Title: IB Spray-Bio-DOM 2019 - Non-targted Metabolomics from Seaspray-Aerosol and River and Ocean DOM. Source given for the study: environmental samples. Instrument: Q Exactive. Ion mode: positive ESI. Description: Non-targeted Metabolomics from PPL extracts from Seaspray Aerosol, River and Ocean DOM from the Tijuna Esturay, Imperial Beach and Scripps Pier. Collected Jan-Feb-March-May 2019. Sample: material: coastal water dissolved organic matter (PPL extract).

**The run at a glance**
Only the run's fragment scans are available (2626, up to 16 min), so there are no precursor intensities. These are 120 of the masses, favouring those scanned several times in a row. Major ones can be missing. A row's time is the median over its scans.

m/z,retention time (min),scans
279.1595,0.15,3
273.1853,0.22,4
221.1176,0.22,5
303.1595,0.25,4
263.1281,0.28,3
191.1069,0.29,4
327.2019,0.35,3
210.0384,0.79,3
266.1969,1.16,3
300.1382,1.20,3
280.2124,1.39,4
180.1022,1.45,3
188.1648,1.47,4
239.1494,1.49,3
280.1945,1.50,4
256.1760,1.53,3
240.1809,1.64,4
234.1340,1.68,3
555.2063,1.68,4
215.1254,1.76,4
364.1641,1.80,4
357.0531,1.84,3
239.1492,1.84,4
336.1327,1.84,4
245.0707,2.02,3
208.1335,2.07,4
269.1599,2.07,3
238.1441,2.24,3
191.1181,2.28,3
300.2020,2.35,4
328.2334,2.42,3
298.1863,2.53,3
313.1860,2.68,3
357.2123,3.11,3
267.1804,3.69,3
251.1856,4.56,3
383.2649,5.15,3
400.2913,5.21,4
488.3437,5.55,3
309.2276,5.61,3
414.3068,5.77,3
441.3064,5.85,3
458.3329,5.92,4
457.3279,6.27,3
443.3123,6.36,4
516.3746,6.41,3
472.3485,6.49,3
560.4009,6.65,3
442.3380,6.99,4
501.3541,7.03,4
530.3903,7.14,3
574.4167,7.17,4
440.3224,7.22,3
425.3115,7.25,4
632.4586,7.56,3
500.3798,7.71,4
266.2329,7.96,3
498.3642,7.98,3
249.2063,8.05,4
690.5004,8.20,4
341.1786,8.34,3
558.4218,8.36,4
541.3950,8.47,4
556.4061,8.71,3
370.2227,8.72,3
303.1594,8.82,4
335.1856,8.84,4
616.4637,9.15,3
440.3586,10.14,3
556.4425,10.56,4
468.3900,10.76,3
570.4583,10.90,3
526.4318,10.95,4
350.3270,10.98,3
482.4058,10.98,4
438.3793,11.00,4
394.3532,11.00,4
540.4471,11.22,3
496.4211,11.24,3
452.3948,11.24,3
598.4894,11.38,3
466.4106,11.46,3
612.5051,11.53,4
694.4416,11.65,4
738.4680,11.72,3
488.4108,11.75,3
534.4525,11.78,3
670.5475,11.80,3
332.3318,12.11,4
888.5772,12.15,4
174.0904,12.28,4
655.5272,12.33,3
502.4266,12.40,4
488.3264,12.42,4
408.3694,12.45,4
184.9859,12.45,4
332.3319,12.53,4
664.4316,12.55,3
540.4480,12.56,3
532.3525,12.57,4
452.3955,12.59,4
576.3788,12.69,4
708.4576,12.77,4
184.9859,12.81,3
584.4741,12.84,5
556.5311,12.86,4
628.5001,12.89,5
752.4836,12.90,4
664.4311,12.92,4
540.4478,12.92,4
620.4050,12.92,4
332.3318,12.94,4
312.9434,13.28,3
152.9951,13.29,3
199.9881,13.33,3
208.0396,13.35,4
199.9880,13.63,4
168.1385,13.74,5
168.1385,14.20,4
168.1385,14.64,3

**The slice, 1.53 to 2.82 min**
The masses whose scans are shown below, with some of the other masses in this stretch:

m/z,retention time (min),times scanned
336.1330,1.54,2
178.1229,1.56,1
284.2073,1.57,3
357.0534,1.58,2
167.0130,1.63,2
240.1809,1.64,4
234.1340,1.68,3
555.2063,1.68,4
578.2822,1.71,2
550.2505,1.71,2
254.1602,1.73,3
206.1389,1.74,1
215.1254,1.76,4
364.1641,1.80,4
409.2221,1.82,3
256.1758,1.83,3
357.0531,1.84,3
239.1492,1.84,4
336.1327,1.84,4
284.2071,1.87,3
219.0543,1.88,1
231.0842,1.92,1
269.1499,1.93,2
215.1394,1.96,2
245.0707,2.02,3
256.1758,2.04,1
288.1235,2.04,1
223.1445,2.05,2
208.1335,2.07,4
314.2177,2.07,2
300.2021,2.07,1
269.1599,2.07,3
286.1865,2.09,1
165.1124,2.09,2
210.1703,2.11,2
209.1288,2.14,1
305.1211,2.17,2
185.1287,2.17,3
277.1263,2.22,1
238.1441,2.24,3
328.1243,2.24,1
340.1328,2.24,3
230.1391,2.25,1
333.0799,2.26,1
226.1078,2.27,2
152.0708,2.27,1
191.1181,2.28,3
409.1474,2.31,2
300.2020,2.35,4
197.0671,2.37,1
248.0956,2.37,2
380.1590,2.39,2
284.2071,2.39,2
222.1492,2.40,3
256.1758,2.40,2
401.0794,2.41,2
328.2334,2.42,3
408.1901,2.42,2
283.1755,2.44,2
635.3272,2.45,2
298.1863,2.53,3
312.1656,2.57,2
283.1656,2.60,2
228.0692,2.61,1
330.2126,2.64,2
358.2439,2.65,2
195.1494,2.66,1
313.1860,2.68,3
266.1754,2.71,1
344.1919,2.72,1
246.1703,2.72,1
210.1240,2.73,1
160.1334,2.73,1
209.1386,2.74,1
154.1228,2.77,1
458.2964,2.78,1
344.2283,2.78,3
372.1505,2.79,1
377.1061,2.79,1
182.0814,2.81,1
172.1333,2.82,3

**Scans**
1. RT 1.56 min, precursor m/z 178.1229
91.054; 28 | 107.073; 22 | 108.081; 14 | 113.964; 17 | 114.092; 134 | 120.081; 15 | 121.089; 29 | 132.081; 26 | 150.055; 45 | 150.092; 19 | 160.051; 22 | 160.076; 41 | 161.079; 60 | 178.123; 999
The ion is C11H16NO+. Estimated probability 1.00.
Annotated peaks: 91.054 C7H7+ (loss of C4H9NO) | 107.073 C7H9N+• | 108.081 C7H10N+ (loss of C4H6O) | 114.092 C6H12NO+ (loss of C5H4) | 120.081 C8H10N+ (loss of C3H6O) | 121.089 C8H11N+• | 132.081 C9H10N+ (loss of C2H6O) | 150.092 C9H12NO+ (loss of C2H4) | 178.123 C11H16NO+ (precursor)

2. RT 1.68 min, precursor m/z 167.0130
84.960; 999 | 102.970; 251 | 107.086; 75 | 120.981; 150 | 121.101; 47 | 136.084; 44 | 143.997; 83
Likely inorganic or metal-containing ion. Estimated probability 0.80.

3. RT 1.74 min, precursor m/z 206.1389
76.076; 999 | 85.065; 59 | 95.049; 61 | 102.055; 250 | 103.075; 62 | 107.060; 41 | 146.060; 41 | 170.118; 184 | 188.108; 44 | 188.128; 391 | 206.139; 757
C9H19NO4, [M+H]+: Dexpanthenol or an isomer (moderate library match). CC(C)(CO)C(O)C(=O)NCCCO.
Annotated peaks: 76.076 C3H10NO+ | 85.065 C5H9O+ | 95.049 C6H7O+ | 102.055 C4H8NO2+ | 103.075 C5H11O2+ | 170.118 C9H16NO2+ (loss of 2 H2O) | 188.128 C9H18NO3+ (loss of H2O) | 206.139 C9H20NO4+ (precursor)

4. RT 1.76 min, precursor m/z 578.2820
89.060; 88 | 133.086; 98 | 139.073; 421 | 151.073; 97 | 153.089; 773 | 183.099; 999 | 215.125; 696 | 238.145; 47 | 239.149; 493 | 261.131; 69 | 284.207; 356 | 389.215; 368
By mass alone: 133.086 C6H13O3+, 89.060 C4H9O2+.

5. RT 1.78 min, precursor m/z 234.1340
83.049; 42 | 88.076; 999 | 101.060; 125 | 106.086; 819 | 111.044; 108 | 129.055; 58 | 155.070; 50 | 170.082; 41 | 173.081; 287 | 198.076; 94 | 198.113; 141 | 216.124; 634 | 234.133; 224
C10H20NO5+; most likely C10H19NO5 as [M+H]+. No structure assigned. Estimated probability 0.99.
Annotated peaks: 83.049 C5H7O+ | 88.076 C4H10NO+ | 101.060 C5H9O2+ | 106.086 C4H12NO2+ | 111.044 C6H7O2+ | 129.055 C6H9O3+ | 155.070 C8H11O3+ | 170.082 C8H12NO3+ | 173.081 C8H13O4+ (loss of C2H7NO) | 198.113 C10H16NO3+ (loss of 2 H2O) | 216.124 C10H18NO4+ (loss of H2O) | 234.133 C10H20NO5+ (precursor)
Structure candidates for C10H19NO5 [M+H]+, most likely first: O=C(O)CCCCC(=O)OCCNCCO (in silico) (8%) | 6-[bis(2-hydroxyethyl)amino]-6-oxohexanoic acid, O=C(O)CCCCC(=O)N(CCO)CCO (in silico) (4%) | other (88%)

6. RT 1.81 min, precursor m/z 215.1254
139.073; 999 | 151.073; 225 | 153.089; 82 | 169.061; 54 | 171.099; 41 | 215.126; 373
Tentatively 2-N,4-N-bis(methoxymethyl)-1,3,5-triazine-2,4,6-triamine, COCNc1nc(N)nc(NCOC)n1 or a related isomer (C7H14N6O2, [M+H]+). Estimated probability 0.51.

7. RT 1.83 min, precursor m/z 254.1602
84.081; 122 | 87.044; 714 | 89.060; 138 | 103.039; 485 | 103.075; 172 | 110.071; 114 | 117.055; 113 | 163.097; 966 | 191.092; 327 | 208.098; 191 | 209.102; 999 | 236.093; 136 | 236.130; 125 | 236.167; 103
C10H24NO6+; most likely C10H20O6 as [M+NH4]+. No structure assigned. Estimated probability 0.77.
Annotated peaks: 87.044 C4H7O2+ | 89.060 C4H9O2+ | 103.039 C4H7O3+ | 103.075 C5H11O2+ | 117.055 C5H9O3+ | 163.097 C7H15O4+ (loss of C3H9NO2) | 191.092 C8H15O5+ | 209.102 C8H17O6+ (loss of C2H7N)

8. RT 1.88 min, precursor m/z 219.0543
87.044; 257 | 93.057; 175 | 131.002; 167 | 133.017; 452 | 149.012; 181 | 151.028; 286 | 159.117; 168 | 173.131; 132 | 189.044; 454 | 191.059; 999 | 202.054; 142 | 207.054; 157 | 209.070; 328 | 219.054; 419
Reads as calcium adduct ion (CaC7H15O5+). Estimated probability 0.54.

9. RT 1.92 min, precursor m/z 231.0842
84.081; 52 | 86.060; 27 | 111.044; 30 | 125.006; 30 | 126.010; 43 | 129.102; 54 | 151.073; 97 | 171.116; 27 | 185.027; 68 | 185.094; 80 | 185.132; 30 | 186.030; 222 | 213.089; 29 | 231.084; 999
By mass alone: 86.060 C4H8NO+, 84.081 C5H10N+.

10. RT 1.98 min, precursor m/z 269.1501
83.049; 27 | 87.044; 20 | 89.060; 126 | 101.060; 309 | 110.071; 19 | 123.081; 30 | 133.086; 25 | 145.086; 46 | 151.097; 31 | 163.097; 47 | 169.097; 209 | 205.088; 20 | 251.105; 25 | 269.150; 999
Tentative composition C13H21N2O4+. Estimated probability 0.82.
Annotated peaks: 83.049 C5H7O+ | 87.044 C4H7O2+ | 89.060 C4H9O2+ | 101.060 C5H9O2+ | 123.081 C8H11O+ | 133.086 C6H13O3+ | 145.086 C7H13O3+ | 151.097 C6H15O4+ | 163.097 C7H15O4+ | 169.097 C8H13N2O2+ | 269.150 C13H21N2O4+ (precursor)

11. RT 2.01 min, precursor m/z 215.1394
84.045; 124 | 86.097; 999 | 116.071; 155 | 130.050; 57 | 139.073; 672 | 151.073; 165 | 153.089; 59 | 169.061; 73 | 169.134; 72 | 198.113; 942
C10H19N2O3+; most likely C10H18N2O3 as [M+H]+. No structure assigned. Estimated probability 0.95.
Annotated peaks: 84.045 C4H6NO+ | 86.097 C5H12N+ | 116.071 C5H10NO2+ (loss of C5H9NO) | 130.050 C5H8NO3+ (loss of C5H11N) | 169.134 C9H17N2O+ (loss of CH2O2) | 198.113 C10H16NO3+ (loss of NH3)
Structure candidates for C10H18N2O3 [M+H]+, most likely first: 2-amino-5-oxo-5-piperidin-1-ylpentanoic acid, NC(CCC(=O)N1CCCCC1)C(=O)O (in silico) (13%) | other (87%)

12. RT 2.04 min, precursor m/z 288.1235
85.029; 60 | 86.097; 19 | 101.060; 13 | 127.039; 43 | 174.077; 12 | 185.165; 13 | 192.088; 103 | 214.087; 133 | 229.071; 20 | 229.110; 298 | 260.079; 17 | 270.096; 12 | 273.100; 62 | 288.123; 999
The ion is C16H18NO4+. Estimated probability 1.00.
Annotated peaks: 85.029 C4H5O2+ | 86.097 C5H12N+ | 101.060 C5H9O2+ | 127.039 C6H7O3+ | 174.077 C7H12NO4+ | 214.087 C13H12NO2+ (loss of C3H6O2) | 229.110 C14H15NO2+• | 273.100 C15H15NO4+• | 288.123 C16H18NO4+ (precursor)

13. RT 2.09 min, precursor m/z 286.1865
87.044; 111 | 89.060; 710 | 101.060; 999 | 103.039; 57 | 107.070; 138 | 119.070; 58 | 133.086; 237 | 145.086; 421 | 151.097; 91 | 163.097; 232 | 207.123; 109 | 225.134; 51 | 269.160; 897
C11H28NO7+; most likely C11H24O7 as [M+NH4]+. No structure assigned. Estimated probability 0.98. Likely class: Glycerolipids.
Annotated peaks: 87.044 C4H7O2+ | 89.060 C4H9O2+ | 101.060 C5H9O2+ | 103.039 C4H7O3+ | 107.070 C4H11O3+ | 119.070 C5H11O3+ | 133.086 C6H13O3+ | 145.086 C7H13O3+ | 151.097 C6H15O4+ | 207.123 C9H19O5+ | 225.134 C9H21O6+ (loss of C2H7NO) | 269.160 C11H25O7+ (loss of NH3)

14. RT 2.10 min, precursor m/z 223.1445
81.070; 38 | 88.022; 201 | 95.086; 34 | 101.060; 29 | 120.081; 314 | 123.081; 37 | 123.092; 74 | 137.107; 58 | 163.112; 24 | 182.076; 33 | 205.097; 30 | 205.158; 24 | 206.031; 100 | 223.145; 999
Tentative composition C12H19N2O2+. Estimated probability 0.81.
Annotated peaks: 81.070 C6H9+ | 95.086 C7H11+ | 101.060 C5H9O2+ | 120.081 C8H10N+ | 123.081 C8H11O+ | 123.092 C7H11N2+ | 137.107 C8H13N2+ (loss of C4H6O2) | 163.112 C11H15O+ (loss of CH4N2O) | 223.145 C12H19N2O2+ (precursor)

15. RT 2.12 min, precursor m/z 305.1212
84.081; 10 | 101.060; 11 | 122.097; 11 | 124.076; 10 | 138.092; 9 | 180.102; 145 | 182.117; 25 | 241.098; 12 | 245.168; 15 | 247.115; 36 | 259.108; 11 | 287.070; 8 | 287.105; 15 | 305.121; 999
The ion is C11H22NaO8+. This scan alone may not settle the call.

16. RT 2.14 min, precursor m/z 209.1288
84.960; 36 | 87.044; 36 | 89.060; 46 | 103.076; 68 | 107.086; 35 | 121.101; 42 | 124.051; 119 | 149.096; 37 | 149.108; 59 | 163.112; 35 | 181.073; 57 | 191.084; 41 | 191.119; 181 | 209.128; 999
Tentative composition C11H17N2O2+. Estimated probability 0.84.
Annotated peaks: 87.044 C4H7O2+ | 103.076 C5H11O2+ | 107.086 C8H11+ | 121.101 C9H13+ (loss of C2H4N2O2) | 149.096 C10H13O+ (loss of CH4N2O) | 149.108 C9H13N2+ (loss of C2H4O2) | 191.119 C11H15N2O+ (loss of H2O) | 209.128 C11H17N2O2+ (precursor)

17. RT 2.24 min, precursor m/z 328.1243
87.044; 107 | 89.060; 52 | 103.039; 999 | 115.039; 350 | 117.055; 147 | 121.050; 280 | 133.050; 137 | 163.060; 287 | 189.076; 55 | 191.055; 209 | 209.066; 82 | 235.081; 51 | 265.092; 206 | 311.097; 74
Tentative composition C11H22NO10+. Estimated probability 0.51.
Annotated peaks: 87.044 C4H7O2+ | 89.060 C4H9O2+ | 103.039 C4H7O3+ | 115.039 C5H7O3+ | 117.055 C5H9O3+ | 121.050 C4H9O4+ | 133.050 C5H9O4+ | 163.060 C6H11O5+ | 189.076 C8H13O5+ | 191.055 C7H11O6+ | 209.066 C7H13O7+ | 235.081 C9H15O7+ (loss of C2H7NO3) | 265.092 C10H17O8+ (loss of CH5NO2) | 311.097 C11H19O10+ (loss of NH3)

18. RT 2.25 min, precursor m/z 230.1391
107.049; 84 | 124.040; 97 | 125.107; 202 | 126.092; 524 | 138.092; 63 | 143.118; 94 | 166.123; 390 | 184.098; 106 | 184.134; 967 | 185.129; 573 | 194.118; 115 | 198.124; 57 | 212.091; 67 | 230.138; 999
C11H20NO4+; most likely C11H19NO4 as [M+H]+. No structure assigned. Estimated probability 0.84.
Annotated peaks: 107.049 C7H7O+ | 124.040 C6H6NO2+ | 126.092 C7H12NO+ | 138.092 C8H12NO+ (loss of C3H8O3) | 166.123 C10H16NO+ (loss of CH2O2 + H2O) | 184.134 C10H18NO2+ (loss of CH2O2) | 194.118 C11H16NO2+ (loss of 2 H2O) | 230.138 C11H20NO4+ (precursor)

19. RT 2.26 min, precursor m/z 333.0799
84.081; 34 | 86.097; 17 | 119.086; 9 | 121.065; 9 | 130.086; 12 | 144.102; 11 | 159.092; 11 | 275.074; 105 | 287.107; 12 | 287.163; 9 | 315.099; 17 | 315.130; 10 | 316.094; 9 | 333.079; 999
By mass alone: 130.086 C6H12NO2+, 121.065 C8H9O+, 119.086 C9H11+, 86.097 C5H12N+, 84.081 C5H10N+. Formula candidates: C17H15ClFN2O2+ 0.18.

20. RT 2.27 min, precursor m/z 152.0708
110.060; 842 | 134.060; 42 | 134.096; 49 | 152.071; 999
The ion is C8H10NO2+. Estimated probability 1.00.
Annotated peaks: 110.060 C6H8NO+ (loss of C2H2O) | 134.060 C8H8NO+ (loss of H2O) | 152.071 C8H10NO2+ (precursor)

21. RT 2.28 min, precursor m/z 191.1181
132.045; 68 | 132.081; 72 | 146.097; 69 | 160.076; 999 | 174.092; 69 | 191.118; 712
Tentative: alline (C11H14N2O, [M+H]+), CN1CCC2(O)c3ccccc3NC12, or a close isomer.
Annotated peaks: 132.045 C8H6NO+ (loss of C3H9N) | 132.081 C9H10N+ (loss of C2H5NO) | 160.076 C10H10NO+ (loss of CH5N) | 191.118 C11H15N2O+ (precursor)

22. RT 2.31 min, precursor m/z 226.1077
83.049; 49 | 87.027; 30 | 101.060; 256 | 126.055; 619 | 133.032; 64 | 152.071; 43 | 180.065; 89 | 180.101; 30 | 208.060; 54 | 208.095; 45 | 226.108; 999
C11H16NO4+; most likely C11H15NO4 as [M+H]+. No structure assigned. Estimated probability 0.91.
Annotated peaks: 83.049 C5H7O+ | 101.060 C5H9O2+ | 126.055 C6H8NO2+ | 152.071 C8H10NO2+ (loss of C3H6O2) | 180.065 C9H10NO3+ (loss of C2H6O) | 226.108 C11H16NO4+ (precursor)
Structure candidates for C11H15NO4 [M+H]+, most likely first: 5-(3-hydroxy-2-methyl-4-oxo-1-pyridinyl)pentanoic acid, Cc1c(O)c(=O)ccn1CCCCC(=O)O (4%) | Cc1cc(O)cc(=O)n1CCCCC(=O)O (in silico) (4%) | 4-(3,4-dimethyl-2,5-dioxopyrrol-1-yl)pentanoic acid, CC1=C(C)C(=O)N(C(C)CCC(=O)O)C1=O (3%) | other (89%)

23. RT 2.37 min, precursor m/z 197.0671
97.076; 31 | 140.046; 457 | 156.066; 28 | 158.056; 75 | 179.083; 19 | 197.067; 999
C7H9N4O3+; most likely C7H8N4O3 as [M+H]+. No structure assigned. Estimated probability 0.98.
Annotated peaks: 97.076 C5H9N2+ (loss of C2N2O3) | 140.046 C5H6N3O2+ (loss of C2H3NO) | 158.056 C5H8N3O3+ (loss of C2HN) | 197.067 C7H9N4O3+ (precursor)
Structure candidates for C7H8N4O3 [M+H]+, most likely first: 1,7-dimethyluric acid, Cn1c(=O)[nH]c2[nH]c(=O)n(C)c2c1=O (16%) | other (84%)

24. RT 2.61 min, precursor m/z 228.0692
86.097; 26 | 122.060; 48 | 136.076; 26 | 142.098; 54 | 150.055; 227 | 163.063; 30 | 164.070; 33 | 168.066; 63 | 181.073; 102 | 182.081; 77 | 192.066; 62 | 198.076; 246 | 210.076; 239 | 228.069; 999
By mass alone: 168.066 C8H10NO3+, 136.076 C8H10NO+, 122.060 C7H8NO+, 86.097 C5H12N+.

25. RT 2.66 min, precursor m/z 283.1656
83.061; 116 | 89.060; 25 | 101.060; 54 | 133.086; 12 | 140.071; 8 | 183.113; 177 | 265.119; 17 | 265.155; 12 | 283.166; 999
Tentative composition C14H23N2O4+. Estimated probability 0.62.
Annotated peaks: 83.061 C4H7N2+ | 101.060 C5H9O2+ | 140.071 C7H10NO2+ | 183.113 C9H15N2O2+ | 265.155 C14H21N2O3+ (loss of H2O) | 283.166 C14H23N2O4+ (precursor)
Structure candidates for C14H23N2O4 [M]+, most likely first: Cc1n(CCCCC(=O)O)cc[n+]1CCCCC(=O)O (in silico) (16%) | other (84%)

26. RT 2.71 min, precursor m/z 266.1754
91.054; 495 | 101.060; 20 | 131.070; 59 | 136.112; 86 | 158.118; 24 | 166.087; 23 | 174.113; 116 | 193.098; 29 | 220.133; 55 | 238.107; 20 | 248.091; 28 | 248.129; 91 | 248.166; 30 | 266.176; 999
The ion is C15H24NO3+. Estimated probability 1.00.
Annotated peaks: 91.054 C7H7+ | 101.060 C5H9O2+ | 131.070 C6H11O3+ | 136.112 C9H14N+ | 158.118 C8H16NO2+ | 166.087 C9H12NO2+ | 174.113 C8H16NO3+ (loss of C7H8) | 220.133 C13H18NO2+ (loss of C2H6O) | 266.176 C15H24NO3+ (precursor)
Structure candidates for C15H24NO3 [M]+, most likely first: C[N+](C)(CCCC(O)CC(=O)O)Cc1ccccc1 (in silico) (17%) | other (83%)

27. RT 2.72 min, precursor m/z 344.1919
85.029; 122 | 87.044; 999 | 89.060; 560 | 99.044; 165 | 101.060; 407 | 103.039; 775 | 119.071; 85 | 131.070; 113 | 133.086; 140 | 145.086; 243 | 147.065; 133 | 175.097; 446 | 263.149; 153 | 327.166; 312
C13H30NO9+; most likely C13H26O9 as [M+NH4]+. No structure assigned. Estimated probability 0.81.
Annotated peaks: 85.029 C4H5O2+ | 87.044 C4H7O2+ | 89.060 C4H9O2+ | 99.044 C5H7O2+ | 101.060 C5H9O2+ | 103.039 C4H7O3+ | 119.071 C5H11O3+ | 131.070 C6H11O3+ | 133.086 C6H13O3+ | 145.086 C7H13O3+ | 147.065 C6H11O4+ | 175.097 C8H15O4+ | 263.149 C12H23O6+ | 327.166 C13H27O9+ (loss of NH3)

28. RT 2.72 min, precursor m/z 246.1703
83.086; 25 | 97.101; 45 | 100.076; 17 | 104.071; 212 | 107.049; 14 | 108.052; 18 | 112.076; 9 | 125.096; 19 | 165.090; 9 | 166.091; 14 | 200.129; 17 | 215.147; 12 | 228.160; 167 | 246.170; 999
The ion is C12H24NO4+. Estimated probability 0.99.
Annotated peaks: 83.086 C6H11+ | 97.101 C7H13+ | 100.076 C5H10NO+ | 104.071 C4H10NO2+ | 107.049 C7H7O+ | 112.076 C6H10NO+ | 125.096 C8H13O+ | 165.090 C10H13O2+ | 200.129 C10H18NO3+ (loss of C2H6O) | 228.160 C12H22NO3+ (loss of H2O) | 246.170 C12H24NO4+ (precursor)

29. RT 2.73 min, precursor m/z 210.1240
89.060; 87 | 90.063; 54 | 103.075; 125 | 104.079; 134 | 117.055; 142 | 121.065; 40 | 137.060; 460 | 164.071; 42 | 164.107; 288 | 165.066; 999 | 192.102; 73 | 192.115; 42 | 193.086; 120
C10H16N3O2+; most likely C10H15N3O2 as [M+H]+. No structure assigned. Estimated probability 0.82.
Annotated peaks: 103.075 C5H11O2+ | 121.065 C8H9O+ (loss of C2H7N3O) | 137.060 C8H9O2+ (loss of C2H7N3) | 164.071 C9H10NO2+ (loss of CH6N2) | 165.066 C8H9N2O2+ (loss of C2H7N)

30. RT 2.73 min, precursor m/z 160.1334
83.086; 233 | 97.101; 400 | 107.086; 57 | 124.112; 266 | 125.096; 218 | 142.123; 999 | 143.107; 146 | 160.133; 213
Neutral formula C8H17NO2 ([M+H]+); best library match Pregabalin, SMILES CC(C)CC(CN)CC(=O)O. Ambiguous: 8-aminooctanoic acid (NCCCCCCCC(=O)O) fits too.
Annotated peaks: 83.086 C6H11+ (loss of C2H7NO2) | 97.101 C7H13+ (loss of CH5NO2) | 107.086 C8H11+ (loss of 2 H2O + NH3) | 124.112 C8H14N+ (loss of 2 H2O) | 125.096 C8H13O+ (loss of H2O + NH3) | 142.123 C8H16NO+ (loss of H2O) | 143.107 C8H15O2+ (loss of NH3) | 160.133 C8H18NO2+ (precursor)

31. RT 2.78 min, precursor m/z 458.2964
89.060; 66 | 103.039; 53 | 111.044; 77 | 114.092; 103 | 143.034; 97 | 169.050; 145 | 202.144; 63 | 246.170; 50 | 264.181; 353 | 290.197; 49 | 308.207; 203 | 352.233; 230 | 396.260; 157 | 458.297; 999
C20H44NO10+; most likely C20H43NO10 as [M+H]+. No structure assigned. Estimated probability 0.74.
Annotated peaks: 89.060 C4H9O2+ | 103.039 C4H7O3+ | 111.044 C6H7O2+ | 114.092 C6H12NO+ | 143.034 C6H7O4+ | 169.050 C8H9O4+ | 202.144 C10H20NO3+ | 246.170 C12H24NO4+ | 264.181 C12H26NO5+ | 308.207 C14H30NO6+ | 352.233 C16H34NO7+ | 396.260 C18H38NO8+ (loss of C2H6O2) | 458.297 C20H44NO10+ (precursor)
Structure candidates for C20H43NO10 [M+H]+, most likely first: OCCOCCOCCOCCN(CCOCCOCCO)CCOCCOCCO (in silico) (15%) | OCCOCCOCCOCCN(CCOCCO)CCOCCOCCOCCO (in silico) (3%) | other (82%)

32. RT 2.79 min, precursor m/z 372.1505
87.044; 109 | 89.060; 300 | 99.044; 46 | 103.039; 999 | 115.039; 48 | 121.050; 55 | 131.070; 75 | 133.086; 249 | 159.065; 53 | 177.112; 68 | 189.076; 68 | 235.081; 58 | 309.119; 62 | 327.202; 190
C13H26NO11+; most likely C13H22O11 as [M+NH4]+. No structure assigned. Estimated probability 0.99. Likely class: Carboxylic acids and derivatives.
Annotated peaks: 87.044 C4H7O2+ | 89.060 C4H9O2+ | 99.044 C5H7O2+ | 103.039 C4H7O3+ | 115.039 C5H7O3+ | 121.050 C4H9O4+ | 131.070 C6H11O3+ | 133.086 C6H13O3+ | 159.065 C7H11O4+ | 177.112 C8H17O4+ | 189.076 C8H13O5+ | 235.081 C9H15O7+ | 309.119 C12H21O9+ (loss of CH5NO2)

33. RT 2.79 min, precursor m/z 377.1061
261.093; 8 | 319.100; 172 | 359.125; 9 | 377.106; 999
Comes out with scan 32, and together they fit one molecule, C13H22O11, as [M+NH4]+ there and [M+Na]+ here. The ion is then C13H22NaO11+.
Annotated peaks: 319.100 C11H20NaO9+ (loss of C2H2O2) | 377.106 C13H22NaO11+ (precursor)

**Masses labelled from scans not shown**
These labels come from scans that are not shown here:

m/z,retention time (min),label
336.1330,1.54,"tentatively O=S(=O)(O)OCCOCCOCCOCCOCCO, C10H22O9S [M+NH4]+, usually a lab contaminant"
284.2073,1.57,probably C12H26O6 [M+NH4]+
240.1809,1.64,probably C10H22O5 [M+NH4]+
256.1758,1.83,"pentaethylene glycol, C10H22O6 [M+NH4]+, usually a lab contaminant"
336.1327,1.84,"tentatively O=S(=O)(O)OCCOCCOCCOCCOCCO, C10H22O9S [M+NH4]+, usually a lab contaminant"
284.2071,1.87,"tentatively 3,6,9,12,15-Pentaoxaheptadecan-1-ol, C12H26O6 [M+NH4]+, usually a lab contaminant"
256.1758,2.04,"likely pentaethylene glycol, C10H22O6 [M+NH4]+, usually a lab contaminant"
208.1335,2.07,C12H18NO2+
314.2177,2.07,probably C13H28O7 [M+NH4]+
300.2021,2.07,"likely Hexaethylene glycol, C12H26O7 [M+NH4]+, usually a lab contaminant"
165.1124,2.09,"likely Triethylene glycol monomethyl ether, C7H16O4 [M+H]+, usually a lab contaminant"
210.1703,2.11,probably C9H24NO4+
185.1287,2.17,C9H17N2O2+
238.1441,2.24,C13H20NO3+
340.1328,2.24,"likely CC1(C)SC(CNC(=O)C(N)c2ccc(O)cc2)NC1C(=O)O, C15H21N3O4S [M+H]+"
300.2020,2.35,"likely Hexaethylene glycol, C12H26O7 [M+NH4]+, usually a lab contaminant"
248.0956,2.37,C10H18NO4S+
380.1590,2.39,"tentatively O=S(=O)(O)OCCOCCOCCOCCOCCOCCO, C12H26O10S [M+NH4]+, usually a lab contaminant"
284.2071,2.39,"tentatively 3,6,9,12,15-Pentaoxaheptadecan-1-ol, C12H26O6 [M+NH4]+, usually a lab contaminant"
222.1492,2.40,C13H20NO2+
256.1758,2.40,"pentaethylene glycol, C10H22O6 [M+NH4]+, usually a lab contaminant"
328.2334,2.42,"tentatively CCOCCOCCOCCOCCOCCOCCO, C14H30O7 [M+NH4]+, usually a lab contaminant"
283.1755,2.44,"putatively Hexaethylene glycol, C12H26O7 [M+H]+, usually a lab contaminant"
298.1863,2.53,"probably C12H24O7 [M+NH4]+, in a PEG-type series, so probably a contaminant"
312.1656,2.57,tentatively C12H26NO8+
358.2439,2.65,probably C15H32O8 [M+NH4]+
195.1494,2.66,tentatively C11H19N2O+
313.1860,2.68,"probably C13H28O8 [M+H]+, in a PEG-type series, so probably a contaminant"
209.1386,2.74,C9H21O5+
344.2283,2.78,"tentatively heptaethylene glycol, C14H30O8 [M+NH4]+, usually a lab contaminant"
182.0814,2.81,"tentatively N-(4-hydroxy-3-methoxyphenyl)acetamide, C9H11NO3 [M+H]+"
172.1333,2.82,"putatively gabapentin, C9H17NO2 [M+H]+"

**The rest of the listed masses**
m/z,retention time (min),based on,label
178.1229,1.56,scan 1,C11H16NO+
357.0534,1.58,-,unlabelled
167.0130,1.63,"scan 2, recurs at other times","probably an inorganic or metal-containing ion (perhaps background, or a peak's tail)"
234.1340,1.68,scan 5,probably C10H19NO5 [M+H]+
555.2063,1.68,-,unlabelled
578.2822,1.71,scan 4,unlabelled
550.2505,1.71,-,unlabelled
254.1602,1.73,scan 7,probably C10H20O6 [M+NH4]+
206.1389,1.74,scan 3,"tentatively Dexpanthenol or an isomer, C9H19NO4 [M+H]+"
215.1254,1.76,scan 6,"tentatively 2-N,4-N-bis(methoxymethyl)-1,3,5-triazine-2,4,6-triamine or an isomer, C7H14N6O2 [M+H]+, usually a lab contaminant"
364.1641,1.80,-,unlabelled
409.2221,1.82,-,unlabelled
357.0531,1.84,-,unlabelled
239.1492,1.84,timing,"probably [M+H]+ of the molecule that gives 256.1758 (pentaethylene glycol), usually a lab contaminant"
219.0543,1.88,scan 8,probably a calcium adduct ion
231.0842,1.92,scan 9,unlabelled
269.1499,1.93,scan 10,tentatively C13H21N2O4+
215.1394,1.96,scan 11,probably C10H18N2O3 [M+H]+
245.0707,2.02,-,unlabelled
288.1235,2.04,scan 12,C16H18NO4+
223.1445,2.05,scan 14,tentatively C12H19N2O2+
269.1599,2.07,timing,probably [M+H]+ of the molecule that gives 286.1865 (C11H24O7)
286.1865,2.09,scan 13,probably C11H24O7 [M+NH4]+
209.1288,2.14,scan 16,tentatively C11H17N2O2+
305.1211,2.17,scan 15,probably C11H22NaO8+
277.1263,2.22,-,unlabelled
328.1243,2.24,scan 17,tentatively C11H22NO10+
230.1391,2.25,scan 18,probably C11H19NO4 [M+H]+
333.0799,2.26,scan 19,unlabelled
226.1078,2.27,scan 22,probably C11H15NO4 [M+H]+
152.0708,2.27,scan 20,C8H10NO2+
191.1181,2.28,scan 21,"tentatively alline or an isomer, C11H14N2O [M+H]+"
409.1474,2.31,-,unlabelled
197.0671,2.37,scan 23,probably C7H8N4O3 [M+H]+
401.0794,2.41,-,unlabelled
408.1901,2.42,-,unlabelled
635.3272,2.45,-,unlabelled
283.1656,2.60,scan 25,tentatively C14H23N2O4+
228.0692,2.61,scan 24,unlabelled
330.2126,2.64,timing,"probably [M+NH4]+ of the molecule that gives 313.1860 (C13H28O8), in a PEG-type series, so probably a contaminant"
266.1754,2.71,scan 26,C15H24NO3+
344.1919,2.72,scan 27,probably C13H26O9 [M+NH4]+
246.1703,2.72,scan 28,C12H24NO4+
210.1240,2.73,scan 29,probably C10H15N3O2 [M+H]+
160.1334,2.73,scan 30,"putatively Pregabalin or an isomer, C8H17NO2 [M+H]+"
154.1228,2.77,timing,probably [M+H-H2O]+ of the molecule that gives 172.1333 (putatively gabapentin)
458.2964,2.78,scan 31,probably C20H43NO10 [M+H]+
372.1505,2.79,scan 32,probably C13H22O11 [M+NH4]+
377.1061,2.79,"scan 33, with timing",probably [M+Na]+ of the molecule that gives 372.1505 (C13H22O11)

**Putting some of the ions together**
- At 1.83 min, 2 masses probably come from one molecule, pentaethylene glycol (C10H22O6), usually a lab contaminant: 256.1758 [M+NH4]+ and 239.1492 [M+H]+.
- At 2.09 min, 2 masses probably come from one molecule, C11H24O7: 286.1865 [M+NH4]+ and 269.1599 [M+H]+.
- At 2.68 min, 2 masses probably come from one molecule, C13H28O8, in a PEG-type series, so probably a contaminant: 313.1860 [M+H]+ and 330.2126 [M+NH4]+.
- At 2.79 min, 2 masses probably come from one molecule, C13H22O11: 372.1505 [M+NH4]+ and 377.1061 [M+Na]+.
- At 2.82 min, 2 masses probably come from one molecule, putatively gabapentin (C9H17NO2): 172.1333 [M+H]+ and 154.1228 [M+H-H2O]+.